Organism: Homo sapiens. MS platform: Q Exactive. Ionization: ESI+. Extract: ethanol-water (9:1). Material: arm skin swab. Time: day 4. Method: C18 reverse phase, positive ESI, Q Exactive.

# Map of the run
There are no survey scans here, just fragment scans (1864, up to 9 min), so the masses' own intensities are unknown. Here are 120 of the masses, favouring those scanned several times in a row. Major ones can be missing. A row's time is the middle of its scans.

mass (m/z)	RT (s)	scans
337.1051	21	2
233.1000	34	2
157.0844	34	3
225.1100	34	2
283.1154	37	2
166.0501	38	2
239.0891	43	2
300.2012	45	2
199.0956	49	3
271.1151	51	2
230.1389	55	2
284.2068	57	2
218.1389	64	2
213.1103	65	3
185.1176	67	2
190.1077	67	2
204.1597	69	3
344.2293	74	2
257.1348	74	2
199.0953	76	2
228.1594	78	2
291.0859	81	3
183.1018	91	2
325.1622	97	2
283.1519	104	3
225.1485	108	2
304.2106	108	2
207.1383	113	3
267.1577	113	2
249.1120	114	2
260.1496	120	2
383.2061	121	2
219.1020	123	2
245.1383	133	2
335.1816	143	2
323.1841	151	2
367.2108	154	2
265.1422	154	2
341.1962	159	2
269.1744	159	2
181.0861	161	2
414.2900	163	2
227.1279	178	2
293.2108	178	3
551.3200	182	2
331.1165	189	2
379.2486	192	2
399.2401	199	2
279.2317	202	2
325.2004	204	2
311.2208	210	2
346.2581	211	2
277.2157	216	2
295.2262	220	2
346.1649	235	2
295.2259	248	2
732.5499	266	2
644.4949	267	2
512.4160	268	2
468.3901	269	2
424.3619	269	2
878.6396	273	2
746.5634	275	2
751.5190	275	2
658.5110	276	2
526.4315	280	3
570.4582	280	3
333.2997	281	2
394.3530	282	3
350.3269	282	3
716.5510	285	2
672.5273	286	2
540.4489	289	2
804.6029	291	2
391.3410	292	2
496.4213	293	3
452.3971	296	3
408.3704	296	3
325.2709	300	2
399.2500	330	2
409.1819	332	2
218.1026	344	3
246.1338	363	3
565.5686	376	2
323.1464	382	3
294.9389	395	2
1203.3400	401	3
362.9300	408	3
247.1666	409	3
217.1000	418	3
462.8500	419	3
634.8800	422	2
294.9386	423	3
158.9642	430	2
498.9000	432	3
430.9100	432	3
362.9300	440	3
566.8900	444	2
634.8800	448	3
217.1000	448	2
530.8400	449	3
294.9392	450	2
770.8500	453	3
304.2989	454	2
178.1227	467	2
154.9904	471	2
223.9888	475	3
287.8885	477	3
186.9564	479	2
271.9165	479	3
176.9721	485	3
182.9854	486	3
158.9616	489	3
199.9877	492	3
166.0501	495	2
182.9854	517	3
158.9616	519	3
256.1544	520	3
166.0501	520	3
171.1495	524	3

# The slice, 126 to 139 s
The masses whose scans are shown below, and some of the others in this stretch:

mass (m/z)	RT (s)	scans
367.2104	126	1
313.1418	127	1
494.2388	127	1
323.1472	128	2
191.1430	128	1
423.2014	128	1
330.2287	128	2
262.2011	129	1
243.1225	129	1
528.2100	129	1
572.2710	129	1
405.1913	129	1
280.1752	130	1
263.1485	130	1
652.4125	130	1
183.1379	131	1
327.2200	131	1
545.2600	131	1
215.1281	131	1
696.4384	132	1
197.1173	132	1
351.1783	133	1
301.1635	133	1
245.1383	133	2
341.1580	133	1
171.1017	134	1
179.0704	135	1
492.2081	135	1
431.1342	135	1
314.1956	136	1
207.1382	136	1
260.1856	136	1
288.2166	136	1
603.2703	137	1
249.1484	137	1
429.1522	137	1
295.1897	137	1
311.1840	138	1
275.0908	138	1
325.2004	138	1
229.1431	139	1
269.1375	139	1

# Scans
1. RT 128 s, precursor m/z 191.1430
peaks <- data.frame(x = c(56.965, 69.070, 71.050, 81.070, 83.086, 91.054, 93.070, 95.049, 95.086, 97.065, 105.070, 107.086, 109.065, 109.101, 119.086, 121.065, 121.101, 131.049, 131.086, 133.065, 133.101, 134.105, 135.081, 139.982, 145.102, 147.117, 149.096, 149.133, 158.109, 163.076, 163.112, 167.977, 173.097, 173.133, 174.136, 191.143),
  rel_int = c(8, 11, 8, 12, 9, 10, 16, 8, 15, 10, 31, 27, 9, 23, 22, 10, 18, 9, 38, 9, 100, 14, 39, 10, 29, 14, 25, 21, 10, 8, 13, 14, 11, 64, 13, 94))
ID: Composition C13H19O+; not identified further.
Peak formulas, by exact mass: 69.070: C5H9+; 71.050: C4H7O+; 81.070: C6H9+; 83.086: C6H11+; 91.054: C7H7+; 93.070: C7H9+ loss of C6H10O; 95.049: C6H7O+ loss of C7H12; 95.086: C7H11+ loss of C6H8O; 97.065: C6H9O+ loss of C7H10; 105.070: C8H9+ loss of C5H10O; 107.086: C8H11+ loss of C5H8O; 109.065: C7H9O+ loss of C6H10; 109.101: C8H13+ loss of C5H6O; 119.086: C9H11+ loss of C4H8O; 121.065: C8H9O+ loss of C5H10; 121.101: C9H13+ loss of C4H6O; 131.086: C10H11+ loss of C3H8O; 133.065: C9H9O+ loss of C4H10; 133.101: C10H13+ loss of C3H6O; 135.081: C9H11O+ loss of C4H8; 145.102: C11H13+ loss of C2H6O; 147.117: C11H15+ loss of C2H4O; 149.096: C10H13O+ loss of C3H6; 149.133: C11H17+ loss of C2H2O; 163.112: C11H15O+ loss of C2H4; 173.133: C13H17+ loss of H2O; 191.143: precursor

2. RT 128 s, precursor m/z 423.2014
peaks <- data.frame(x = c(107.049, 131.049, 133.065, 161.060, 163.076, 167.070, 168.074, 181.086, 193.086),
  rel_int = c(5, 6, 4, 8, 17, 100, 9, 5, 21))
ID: [M+H]+ of C22H30O8; best candidate, uncertain: 5,5'-Dimethoxysecoisolariciresinol, COc1cc(CC(CO)C(CO)Cc2cc(OC)c(O)c(OC)c2)cc(OC)c1O.
Chance of each structure for C22H30O8 [M+H]+: 5,5'-Dimethoxysecoisolariciresinol, COc1cc(CC(CO)C(CO)Cc2cc(OC)c(O)c(OC)c2)cc(OC)c1O (0.56); COc1cc(CC(O)C(O)CC(O)CCc2cc(OC)c(O)c(OC)c2)ccc1O (0.04); other (0.40)
Peak formulas, by exact mass: 107.049: C7H7O+; 131.049: C9H7O+; 133.065: C9H9O+; 161.060: C10H9O2+; 163.076: C10H11O2+; 167.070: C9H11O3+; 181.086: C10H13O3+; 193.086: C11H13O3+

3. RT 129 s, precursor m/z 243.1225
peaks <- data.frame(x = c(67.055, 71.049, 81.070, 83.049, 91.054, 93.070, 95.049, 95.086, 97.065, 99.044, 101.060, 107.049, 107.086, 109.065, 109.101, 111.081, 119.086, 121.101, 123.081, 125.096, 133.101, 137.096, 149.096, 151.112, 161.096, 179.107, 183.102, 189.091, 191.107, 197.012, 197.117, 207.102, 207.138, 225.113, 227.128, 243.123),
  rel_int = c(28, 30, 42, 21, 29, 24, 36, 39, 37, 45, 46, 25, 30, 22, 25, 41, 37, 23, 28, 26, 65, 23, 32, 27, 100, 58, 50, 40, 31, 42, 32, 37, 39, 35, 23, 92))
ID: Composition C12H19O5+; not identified further.
Peak formulas, by exact mass: 67.055: C5H7+; 71.049: C4H7O+; 81.070: C6H9+; 83.049: C5H7O+; 91.054: C7H7+; 93.070: C7H9+; 95.049: C6H7O+; 95.086: C7H11+; 97.065: C6H9O+; 99.044: C5H7O2+; 101.060: C5H9O2+; 107.049: C7H7O+; 107.086: C8H11+; 109.065: C7H9O+; 109.101: C8H13+; 111.081: C7H11O+; 119.086: C9H11+; 121.101: C9H13+; 123.081: C8H11O+; 125.096: C8H13O+; 133.101: C10H13+; 137.096: C9H13O+; 149.096: C10H13O+ loss of C2H6O4; 151.112: C10H15O+ loss of C2H4O4; 161.096: C11H13O+; 179.107: C11H15O2+ loss of CH2O2 + H2O; 183.102: C10H15O3+ loss of C2H4O2; 189.091: C12H13O2+ loss of 3 H2O; 197.117: C11H17O3+ loss of CH2O2; 207.102: C12H15O3+ loss of 2 H2O; 225.113: C12H17O4+ loss of H2O; 243.123: precursor

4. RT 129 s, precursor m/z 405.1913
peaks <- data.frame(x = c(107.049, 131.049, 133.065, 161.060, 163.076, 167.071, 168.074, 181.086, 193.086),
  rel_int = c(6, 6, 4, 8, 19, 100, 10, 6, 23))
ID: Elutes with scan 2, and together they fit one molecule, C22H30O8, as [M+H]+ there and [M+H-H2O]+ here. So this ion is probably C22H29O7+.
Peak formulas, by exact mass: 107.049: C7H7O+; 131.049: C9H7O+; 133.065: C9H9O+; 161.060: C10H9O2+; 163.076: C10H11O2+; 167.071: C9H11O3+; 181.086: C10H13O3+; 193.086: C11H13O3+

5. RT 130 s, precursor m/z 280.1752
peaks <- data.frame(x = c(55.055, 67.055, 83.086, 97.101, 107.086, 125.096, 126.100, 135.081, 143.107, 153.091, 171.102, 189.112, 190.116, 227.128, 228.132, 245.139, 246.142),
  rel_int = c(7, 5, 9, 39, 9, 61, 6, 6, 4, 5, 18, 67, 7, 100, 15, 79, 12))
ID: C12H26NO6+; most likely C12H22O6 as [M+NH4]+. No structure assigned.
Peak formulas, by exact mass: 55.055: C4H7+; 67.055: C5H7+; 83.086: C6H11+; 97.101: C7H13+; 107.086: C8H11+; 125.096: C8H13O+; 135.081: C9H11O+; 143.107: C8H15O2+; 153.091: C9H13O2+; 171.102: C9H15O3+; 189.112: C9H17O4+ loss of C3H9NO2; 227.128: C12H19O4+ loss of 2 H2O + NH3; 245.139: C12H21O5+ loss of H2O + NH3

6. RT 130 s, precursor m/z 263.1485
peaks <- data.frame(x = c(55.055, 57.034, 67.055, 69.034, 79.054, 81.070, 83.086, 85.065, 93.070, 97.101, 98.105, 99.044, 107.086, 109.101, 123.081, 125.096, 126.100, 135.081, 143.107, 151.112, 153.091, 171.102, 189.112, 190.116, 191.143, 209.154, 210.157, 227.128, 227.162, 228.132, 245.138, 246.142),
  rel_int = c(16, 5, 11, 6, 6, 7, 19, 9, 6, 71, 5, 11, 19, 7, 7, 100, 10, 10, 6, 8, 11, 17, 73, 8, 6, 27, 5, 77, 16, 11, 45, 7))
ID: Elutes with scan 5, and the two masses fit one molecule, C12H22O6, as [M+NH4]+ there and [M+H]+ here. C12H22O6, [M+H]+: MG 9:1;O2 or an isomer (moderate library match). The places of the oxygens and of any double bond are not determined.
Peak formulas, by exact mass: 55.055: C4H7+; 57.034: C3H5O+; 67.055: C5H7+; 69.034: C4H5O+; 79.054: C6H7+; 81.070: C6H9+; 83.086: C6H11+; 93.070: C7H9+; 97.101: C7H13+; 107.086: C8H11+; 109.101: C8H13+; 125.096: C8H13O+; 135.081: C9H11O+; 143.107: C8H15O2+; 153.091: C9H13O2+; 171.102: C9H15O3+ loss of C3H8O3; 189.112: C9H17O4+ loss of C3H6O2; 227.128: C12H19O4+ loss of 2 H2O; 245.138: C12H21O5+ loss of H2O

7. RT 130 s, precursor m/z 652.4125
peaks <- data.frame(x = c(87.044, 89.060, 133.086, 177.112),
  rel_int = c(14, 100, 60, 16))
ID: Formula C28H58O15, ion [M+NH4]+. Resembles HO-PEG14-OH (C(COCCOCCOCCO)OCCOCCOCCOCCOCCOCCOCCOCCOCCOCCO) but not peak for peak; possibly an isomer.
Peak formulas, by exact mass: 87.044: C4H7O2+; 89.060: C4H9O2+; 133.086: C6H13O3+; 177.112: C8H17O4+

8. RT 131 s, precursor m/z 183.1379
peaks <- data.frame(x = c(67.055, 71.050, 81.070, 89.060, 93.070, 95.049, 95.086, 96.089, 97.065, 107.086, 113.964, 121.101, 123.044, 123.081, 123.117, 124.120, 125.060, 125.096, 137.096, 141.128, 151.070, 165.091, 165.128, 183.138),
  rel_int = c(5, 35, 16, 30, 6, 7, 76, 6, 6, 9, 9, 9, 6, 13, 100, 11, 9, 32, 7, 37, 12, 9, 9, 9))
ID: Composition C11H19O2+; not identified further.
Peak formulas, by exact mass: 67.055: C5H7+; 71.050: C4H7O+; 81.070: C6H9+; 93.070: C7H9+ loss of C4H10O2; 95.049: C6H7O+ loss of C5H12O; 95.086: C7H11+ loss of C4H8O2; 97.065: C6H9O+ loss of C5H10O; 107.086: C8H11+ loss of C3H8O2; 121.101: C9H13+ loss of C2H6O2; 123.081: C8H11O+ loss of C3H8O; 123.117: C9H15+ loss of C2H4O2; 125.060: C7H9O2+ loss of C4H10; 125.096: C8H13O+ loss of C3H6O; 137.096: C9H13O+ loss of C2H6O; 141.128: C9H17O+ loss of C2H2O; 165.128: C11H17O+ loss of H2O; 183.138: precursor

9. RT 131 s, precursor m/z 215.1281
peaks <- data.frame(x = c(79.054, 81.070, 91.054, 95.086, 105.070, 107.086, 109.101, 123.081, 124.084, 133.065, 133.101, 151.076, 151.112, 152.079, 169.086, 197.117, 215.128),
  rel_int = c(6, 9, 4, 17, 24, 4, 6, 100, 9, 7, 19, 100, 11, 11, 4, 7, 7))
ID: Composition C11H19O4+; not identified further.
Peak formulas, by exact mass: 79.054: C6H7+; 81.070: C6H9+; 91.054: C7H7+; 95.086: C7H11+; 105.070: C8H9+; 107.086: C8H11+; 109.101: C8H13+; 123.081: C8H11O+ loss of C3H8O3; 133.065: C9H9O+; 133.101: C10H13+; 151.076: C9H11O2+; 151.112: C10H15O+ loss of CH2O2 + H2O; 169.086: C9H13O3+ loss of C2H6O; 197.117: C11H17O3+ loss of H2O; 215.128: precursor

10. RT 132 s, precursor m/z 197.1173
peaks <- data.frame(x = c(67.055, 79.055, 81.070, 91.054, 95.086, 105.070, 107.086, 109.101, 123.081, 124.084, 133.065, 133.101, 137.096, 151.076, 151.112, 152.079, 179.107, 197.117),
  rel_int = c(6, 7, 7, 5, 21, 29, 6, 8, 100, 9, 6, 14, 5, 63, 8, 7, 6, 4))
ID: Composition C11H17O3+; not identified further.
Peak formulas, by exact mass: 67.055: C5H7+; 79.055: C6H7+; 81.070: C6H9+; 91.054: C7H7+; 95.086: C7H11+; 105.070: C8H9+ loss of C3H8O3; 107.086: C8H11+ loss of C3H6O3; 109.101: C8H13+ loss of C3H4O3; 123.081: C8H11O+ loss of C3H6O2; 133.065: C9H9O+; 133.101: C10H13+ loss of CH2O2 + H2O; 137.096: C9H13O+ loss of C2H4O2; 151.076: C9H11O2+ loss of C2H6O; 151.112: C10H15O+ loss of CH2O2; 179.107: C11H15O2+ loss of H2O; 197.117: precursor

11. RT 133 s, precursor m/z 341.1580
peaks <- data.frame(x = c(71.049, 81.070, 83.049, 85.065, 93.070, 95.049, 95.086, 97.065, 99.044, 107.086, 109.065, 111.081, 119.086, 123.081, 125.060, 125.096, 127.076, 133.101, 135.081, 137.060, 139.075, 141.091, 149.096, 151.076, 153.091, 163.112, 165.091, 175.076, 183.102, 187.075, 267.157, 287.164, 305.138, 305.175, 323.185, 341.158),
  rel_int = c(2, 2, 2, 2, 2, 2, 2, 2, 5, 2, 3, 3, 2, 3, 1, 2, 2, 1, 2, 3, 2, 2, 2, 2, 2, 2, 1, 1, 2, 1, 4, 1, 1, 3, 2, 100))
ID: Composition C15H26NaO7+; not identified further. This ion alone may not settle the call.
Peak formulas, by exact mass: 71.049: C4H7O+; 81.070: C6H9+; 83.049: C5H7O+; 85.065: C5H9O+; 93.070: C7H9+; 95.049: C6H7O+; 95.086: C7H11+; 97.065: C6H9O+; 99.044: C5H7O2+; 107.086: C8H11+; 109.065: C7H9O+; 111.081: C7H11O+; 119.086: C9H11+; 123.081: C8H11O+; 125.060: C7H9O2+; 125.096: C8H13O+; 127.076: C7H11O2+; 133.101: C10H13+; 135.081: C9H11O+; 137.060: C8H9O2+; 139.075: C8H11O2+; 141.091: C8H13O2+; 149.096: C10H13O+; 151.076: C9H11O2+; 153.091: C9H13O2+; 163.112: C11H15O+; 165.091: C10H13O2+; 175.076: C11H11O2+; 183.102: C10H15O3+; 187.075: C12H11O2+; 267.157: C13H24NaO4+ loss of C2H2O3; 341.158: precursor

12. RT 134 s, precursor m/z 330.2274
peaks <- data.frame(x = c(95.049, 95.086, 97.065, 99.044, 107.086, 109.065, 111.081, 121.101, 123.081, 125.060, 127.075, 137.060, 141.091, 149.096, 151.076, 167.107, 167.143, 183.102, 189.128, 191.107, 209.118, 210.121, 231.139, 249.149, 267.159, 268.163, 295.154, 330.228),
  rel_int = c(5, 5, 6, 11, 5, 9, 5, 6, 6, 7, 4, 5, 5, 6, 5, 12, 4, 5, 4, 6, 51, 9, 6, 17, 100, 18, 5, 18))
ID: C17H32NO5+; most likely C17H28O5 as [M+NH4]+. No structure assigned.
Chance of each structure for C17H28O5 [M+NH4]+: Arteether, CCOC1OC2OC3(C)CCC4C(C)CCC(C1C)C24OO3 (0.23); other (0.77)
Peak formulas, by exact mass: 95.049: C6H7O+; 95.086: C7H11+; 97.065: C6H9O+; 99.044: C5H7O2+; 107.086: C8H11+; 109.065: C7H9O+; 111.081: C7H11O+; 121.101: C9H13+; 123.081: C8H11O+; 125.060: C7H9O2+; 127.075: C7H11O2+; 137.060: C8H9O2+; 141.091: C8H13O2+; 149.096: C10H13O+; 151.076: C9H11O2+; 167.107: C10H15O2+; 167.143: C11H19O+; 183.102: C10H15O3+; 231.139: C15H19O2+; 249.149: C15H21O3+; 267.159: C15H23O4+; 330.228: precursor

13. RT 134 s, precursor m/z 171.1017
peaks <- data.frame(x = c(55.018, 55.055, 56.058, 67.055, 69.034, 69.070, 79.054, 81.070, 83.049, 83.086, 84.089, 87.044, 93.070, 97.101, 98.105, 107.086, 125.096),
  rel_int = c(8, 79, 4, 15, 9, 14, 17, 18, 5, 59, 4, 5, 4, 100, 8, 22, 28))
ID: Composition C9H15O3+; not identified further.
Peak formulas, by exact mass: 55.018: C3H3O+; 55.055: C4H7+; 67.055: C5H7+; 69.034: C4H5O+; 69.070: C5H9+; 79.054: C6H7+ loss of C3H8O3; 81.070: C6H9+ loss of C3H6O3; 83.049: C5H7O+ loss of C4H8O2; 83.086: C6H11+ loss of C3H4O3; 87.044: C4H7O2+ loss of C5H8O; 93.070: C7H9+ loss of C2H6O3; 97.101: C7H13+ loss of C2H2O3; 107.086: C8H11+ loss of CH2O2 + H2O; 125.096: C8H13O+ loss of CH2O2

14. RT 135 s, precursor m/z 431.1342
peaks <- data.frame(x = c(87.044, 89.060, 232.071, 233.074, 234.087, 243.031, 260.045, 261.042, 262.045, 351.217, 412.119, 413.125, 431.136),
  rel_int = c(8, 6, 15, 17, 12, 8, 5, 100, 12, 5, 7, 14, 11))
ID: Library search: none. Tentative formulas, best first: C23H19N4O5+ 0.18. Precursor loses H2O to 413.125. Small ions: 89.060 C4H9O2+, 87.044 C4H7O2+.

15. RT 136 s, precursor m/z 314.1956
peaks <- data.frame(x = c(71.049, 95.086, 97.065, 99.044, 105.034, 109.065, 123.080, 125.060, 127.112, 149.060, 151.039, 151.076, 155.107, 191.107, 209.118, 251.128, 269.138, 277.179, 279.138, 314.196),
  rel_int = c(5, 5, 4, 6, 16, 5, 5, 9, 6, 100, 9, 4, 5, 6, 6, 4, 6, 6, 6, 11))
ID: Best ion formula, uncertain: C16H28NO5+.
Peak formulas, by exact mass: 71.049: C4H7O+; 95.086: C7H11+; 97.065: C6H9O+; 99.044: C5H7O2+; 105.034: C7H5O+; 109.065: C7H9O+; 123.080: C8H11O+; 125.060: C7H9O2+; 127.112: C8H15O+; 149.060: C9H9O2+; 151.039: C8H7O3+; 151.076: C9H11O2+; 155.107: C9H15O2+; 209.118: C12H17O3+; 251.128: C14H19O4+; 269.138: C14H21O5+ loss of C2H7N; 314.196: precursor

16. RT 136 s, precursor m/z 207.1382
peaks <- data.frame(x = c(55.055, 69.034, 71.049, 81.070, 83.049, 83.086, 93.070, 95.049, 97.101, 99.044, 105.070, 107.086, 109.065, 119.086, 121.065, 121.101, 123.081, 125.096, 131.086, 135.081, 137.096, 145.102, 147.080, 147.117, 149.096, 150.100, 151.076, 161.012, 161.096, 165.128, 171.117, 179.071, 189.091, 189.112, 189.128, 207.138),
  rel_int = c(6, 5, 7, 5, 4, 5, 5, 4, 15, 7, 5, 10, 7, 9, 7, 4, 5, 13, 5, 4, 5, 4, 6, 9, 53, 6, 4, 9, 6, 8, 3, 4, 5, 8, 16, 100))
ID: Composition C13H19O2+; not identified further.
Peak formulas, by exact mass: 55.055: C4H7+; 69.034: C4H5O+; 71.049: C4H7O+; 81.070: C6H9+; 83.049: C5H7O+; 83.086: C6H11+; 93.070: C7H9+; 95.049: C6H7O+; 97.101: C7H13+; 99.044: C5H7O2+; 105.070: C8H9+; 107.086: C8H11+; 109.065: C7H9O+ loss of C6H10O; 119.086: C9H11+ loss of C4H8O2; 121.065: C8H9O+ loss of C5H10O; 121.101: C9H13+ loss of C4H6O2; 123.081: C8H11O+ loss of C5H8O; 125.096: C8H13O+ loss of C5H6O; 131.086: C10H11+ loss of C3H8O2; 135.081: C9H11O+ loss of C4H8O; 137.096: C9H13O+ loss of C4H6O; 145.102: C11H13+ loss of C2H6O2; 147.080: C10H11O+ loss of C3H8O; 147.117: C11H15+ loss of C2H4O2; 149.096: C10H13O+ loss of C3H6O; 151.076: C9H11O2+ loss of C4H8; 161.096: C11H13O+ loss of C2H6O; 165.128: C11H17O+ loss of C2H2O; 171.117: C13H15+ loss of 2 H2O; 189.128: C13H17O+ loss of H2O; 207.138: precursor

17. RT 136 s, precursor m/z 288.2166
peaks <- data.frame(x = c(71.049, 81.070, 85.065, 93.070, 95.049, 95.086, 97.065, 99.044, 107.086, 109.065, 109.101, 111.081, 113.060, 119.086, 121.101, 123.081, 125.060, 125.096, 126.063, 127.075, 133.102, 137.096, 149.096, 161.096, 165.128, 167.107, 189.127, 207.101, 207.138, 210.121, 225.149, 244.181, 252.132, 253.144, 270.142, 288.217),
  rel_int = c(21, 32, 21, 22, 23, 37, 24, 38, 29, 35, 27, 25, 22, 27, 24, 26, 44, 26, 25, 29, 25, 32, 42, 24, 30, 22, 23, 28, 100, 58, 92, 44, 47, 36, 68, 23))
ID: Best ion formula, uncertain: C15H30NO4+. A better scan would help confirm this.
Peak formulas, by exact mass: 71.049: C4H7O+; 81.070: C6H9+; 85.065: C5H9O+; 93.070: C7H9+; 95.049: C6H7O+; 95.086: C7H11+; 97.065: C6H9O+; 99.044: C5H7O2+; 107.086: C8H11+; 109.065: C7H9O+; 109.101: C8H13+; 111.081: C7H11O+; 113.060: C6H9O2+; 119.086: C9H11+; 121.101: C9H13+; 123.081: C8H11O+; 125.060: C7H9O2+; 125.096: C8H13O+; 127.075: C7H11O2+; 133.102: C10H13+; 137.096: C9H13O+; 149.096: C10H13O+; 189.127: C13H17O+; 207.138: C13H19O2+; 225.149: C13H21O3+; 288.217: precursor

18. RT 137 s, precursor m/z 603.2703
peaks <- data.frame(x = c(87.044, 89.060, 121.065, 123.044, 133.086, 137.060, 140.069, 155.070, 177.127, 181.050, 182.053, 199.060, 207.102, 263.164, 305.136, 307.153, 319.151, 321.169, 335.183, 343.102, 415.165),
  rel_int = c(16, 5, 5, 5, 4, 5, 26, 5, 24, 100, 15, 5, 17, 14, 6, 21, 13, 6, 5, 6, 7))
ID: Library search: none. No formula scored well. Small ions: 89.060 C4H9O2+, 87.044 C4H7O2+.

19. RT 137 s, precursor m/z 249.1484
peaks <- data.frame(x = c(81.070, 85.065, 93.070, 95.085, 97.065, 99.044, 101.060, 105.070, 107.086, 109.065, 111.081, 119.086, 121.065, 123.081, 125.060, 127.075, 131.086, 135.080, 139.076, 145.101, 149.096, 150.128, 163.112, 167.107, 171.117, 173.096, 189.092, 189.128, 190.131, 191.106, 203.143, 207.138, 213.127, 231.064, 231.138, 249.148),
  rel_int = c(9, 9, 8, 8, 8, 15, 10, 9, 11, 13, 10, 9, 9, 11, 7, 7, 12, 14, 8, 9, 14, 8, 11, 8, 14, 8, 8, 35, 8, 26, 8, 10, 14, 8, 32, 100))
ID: Composition C15H21O3+; not identified further.
Peak formulas, by exact mass: 81.070: C6H9+; 85.065: C5H9O+; 93.070: C7H9+; 95.085: C7H11+; 97.065: C6H9O+; 99.044: C5H7O2+; 101.060: C5H9O2+; 105.070: C8H9+; 107.086: C8H11+; 109.065: C7H9O+; 111.081: C7H11O+; 119.086: C9H11+; 121.065: C8H9O+; 123.081: C8H11O+; 125.060: C7H9O2+; 127.075: C7H11O2+; 131.086: C10H11+; 135.080: C9H11O+; 139.076: C8H11O2+; 145.101: C11H13+; 149.096: C10H13O+; 163.112: C11H15O+ loss of C4H6O2; 167.107: C10H15O2+ loss of C5H6O; 171.117: C13H15+ loss of C2H6O3; 173.096: C12H13O+ loss of C3H8O2; 189.092: C12H13O2+ loss of C3H8O; 189.128: C13H17O+ loss of C2H4O2; 191.106: C12H15O2+ loss of C3H6O; 203.143: C14H19O+ loss of CH2O2; 207.138: C13H19O2+ loss of C2H2O; 213.127: C15H17O+ loss of 2 H2O; 231.138: C15H19O2+ loss of H2O; 249.148: precursor

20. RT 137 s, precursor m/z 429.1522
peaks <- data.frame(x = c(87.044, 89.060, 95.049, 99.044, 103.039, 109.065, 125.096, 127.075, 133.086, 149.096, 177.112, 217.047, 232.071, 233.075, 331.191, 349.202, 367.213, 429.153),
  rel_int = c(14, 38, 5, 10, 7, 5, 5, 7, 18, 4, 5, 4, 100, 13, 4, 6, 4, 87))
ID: C21H26NaO8+; most likely C21H26O8 as [M+Na]+. No structure assigned.
Chance of each structure for C21H26O8 [M+Na]+: COc1cc(C(O)C(CO)Oc2c(OC)cc(C=CCO)cc2OC)ccc1O (0.47); other (0.53)
Peak formulas, by exact mass: 87.044: C4H7O2+; 89.060: C4H9O2+; 95.049: C6H7O+; 99.044: C5H7O2+; 103.039: C4H7O3+; 109.065: C7H9O+; 125.096: C8H13O+; 127.075: C7H11O2+; 133.086: C6H13O3+; 149.096: C10H13O+; 177.112: C8H17O4+; 217.047: C10H10NaO4+; 232.071: C11H13NaO4+•; 429.153: precursor

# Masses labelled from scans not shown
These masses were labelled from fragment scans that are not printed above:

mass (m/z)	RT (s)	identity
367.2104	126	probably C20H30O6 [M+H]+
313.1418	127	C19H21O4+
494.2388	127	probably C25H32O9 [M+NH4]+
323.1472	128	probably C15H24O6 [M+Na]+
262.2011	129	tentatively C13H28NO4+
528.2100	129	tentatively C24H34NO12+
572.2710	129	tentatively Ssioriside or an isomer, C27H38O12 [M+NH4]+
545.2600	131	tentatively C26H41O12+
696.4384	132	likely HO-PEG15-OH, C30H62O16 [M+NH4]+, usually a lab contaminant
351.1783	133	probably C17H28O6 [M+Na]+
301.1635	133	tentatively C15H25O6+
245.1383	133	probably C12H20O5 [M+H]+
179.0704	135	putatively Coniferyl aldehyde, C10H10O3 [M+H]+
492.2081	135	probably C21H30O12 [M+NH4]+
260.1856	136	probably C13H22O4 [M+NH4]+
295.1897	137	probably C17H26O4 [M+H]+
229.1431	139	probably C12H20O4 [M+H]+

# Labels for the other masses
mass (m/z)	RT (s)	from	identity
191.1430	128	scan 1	C13H19O+
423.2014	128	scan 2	tentatively 5,5'-Dimethoxysecoisolariciresinol, C22H30O8 [M+H]+
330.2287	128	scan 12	probably C17H28O5 [M+NH4]+
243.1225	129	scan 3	C12H19O5+
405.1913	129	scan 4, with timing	probably [M+H-H2O]+ of the molecule that gives 423.2014 (tentatively 5,5'-Dimethoxysecoisolariciresinol)
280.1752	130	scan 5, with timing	probably [M+NH4]+ of the molecule that gives 263.1485 (tentatively MG 9:1;O2 or an isomer)
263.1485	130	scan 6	tentatively MG 9:1;O2 or an isomer, C12H22O6 [M+H]+
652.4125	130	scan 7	tentatively HO-PEG14-OH or an isomer, C28H58O15 [M+NH4]+, usually a lab contaminant
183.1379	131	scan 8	C11H19O2+
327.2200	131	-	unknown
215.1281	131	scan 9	C11H19O4+
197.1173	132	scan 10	C11H17O3+
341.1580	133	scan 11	probably C15H26NaO7+
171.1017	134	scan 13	C9H15O3+
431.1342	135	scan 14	unknown
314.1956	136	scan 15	tentatively C16H28NO5+
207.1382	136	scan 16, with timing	probably [M+H-2H2O]+ of the molecule that gives 260.1856 (C13H22O4)
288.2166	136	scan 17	tentatively C15H30NO4+
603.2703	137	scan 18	unknown
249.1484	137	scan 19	C15H21O3+
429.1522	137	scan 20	probably C21H26O8 [M+Na]+
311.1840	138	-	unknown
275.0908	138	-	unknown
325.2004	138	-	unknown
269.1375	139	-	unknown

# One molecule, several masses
- At 128 s, 2 masses probably come from one molecule, tentatively 5,5'-Dimethoxysecoisolariciresinol (C22H30O8): 423.2014 [M+H]+ and 405.1913 [M+H-H2O]+.
- At 130 s, 2 masses probably come from one molecule, tentatively MG 9:1;O2 or an isomer (C12H22O6): 263.1485 [M+H]+ and 280.1752 [M+NH4]+.
- At 136 s, 2 masses probably come from one molecule, C13H22O4: 260.1856 [M+NH4]+ and 207.1382 [M+H-2H2O]+.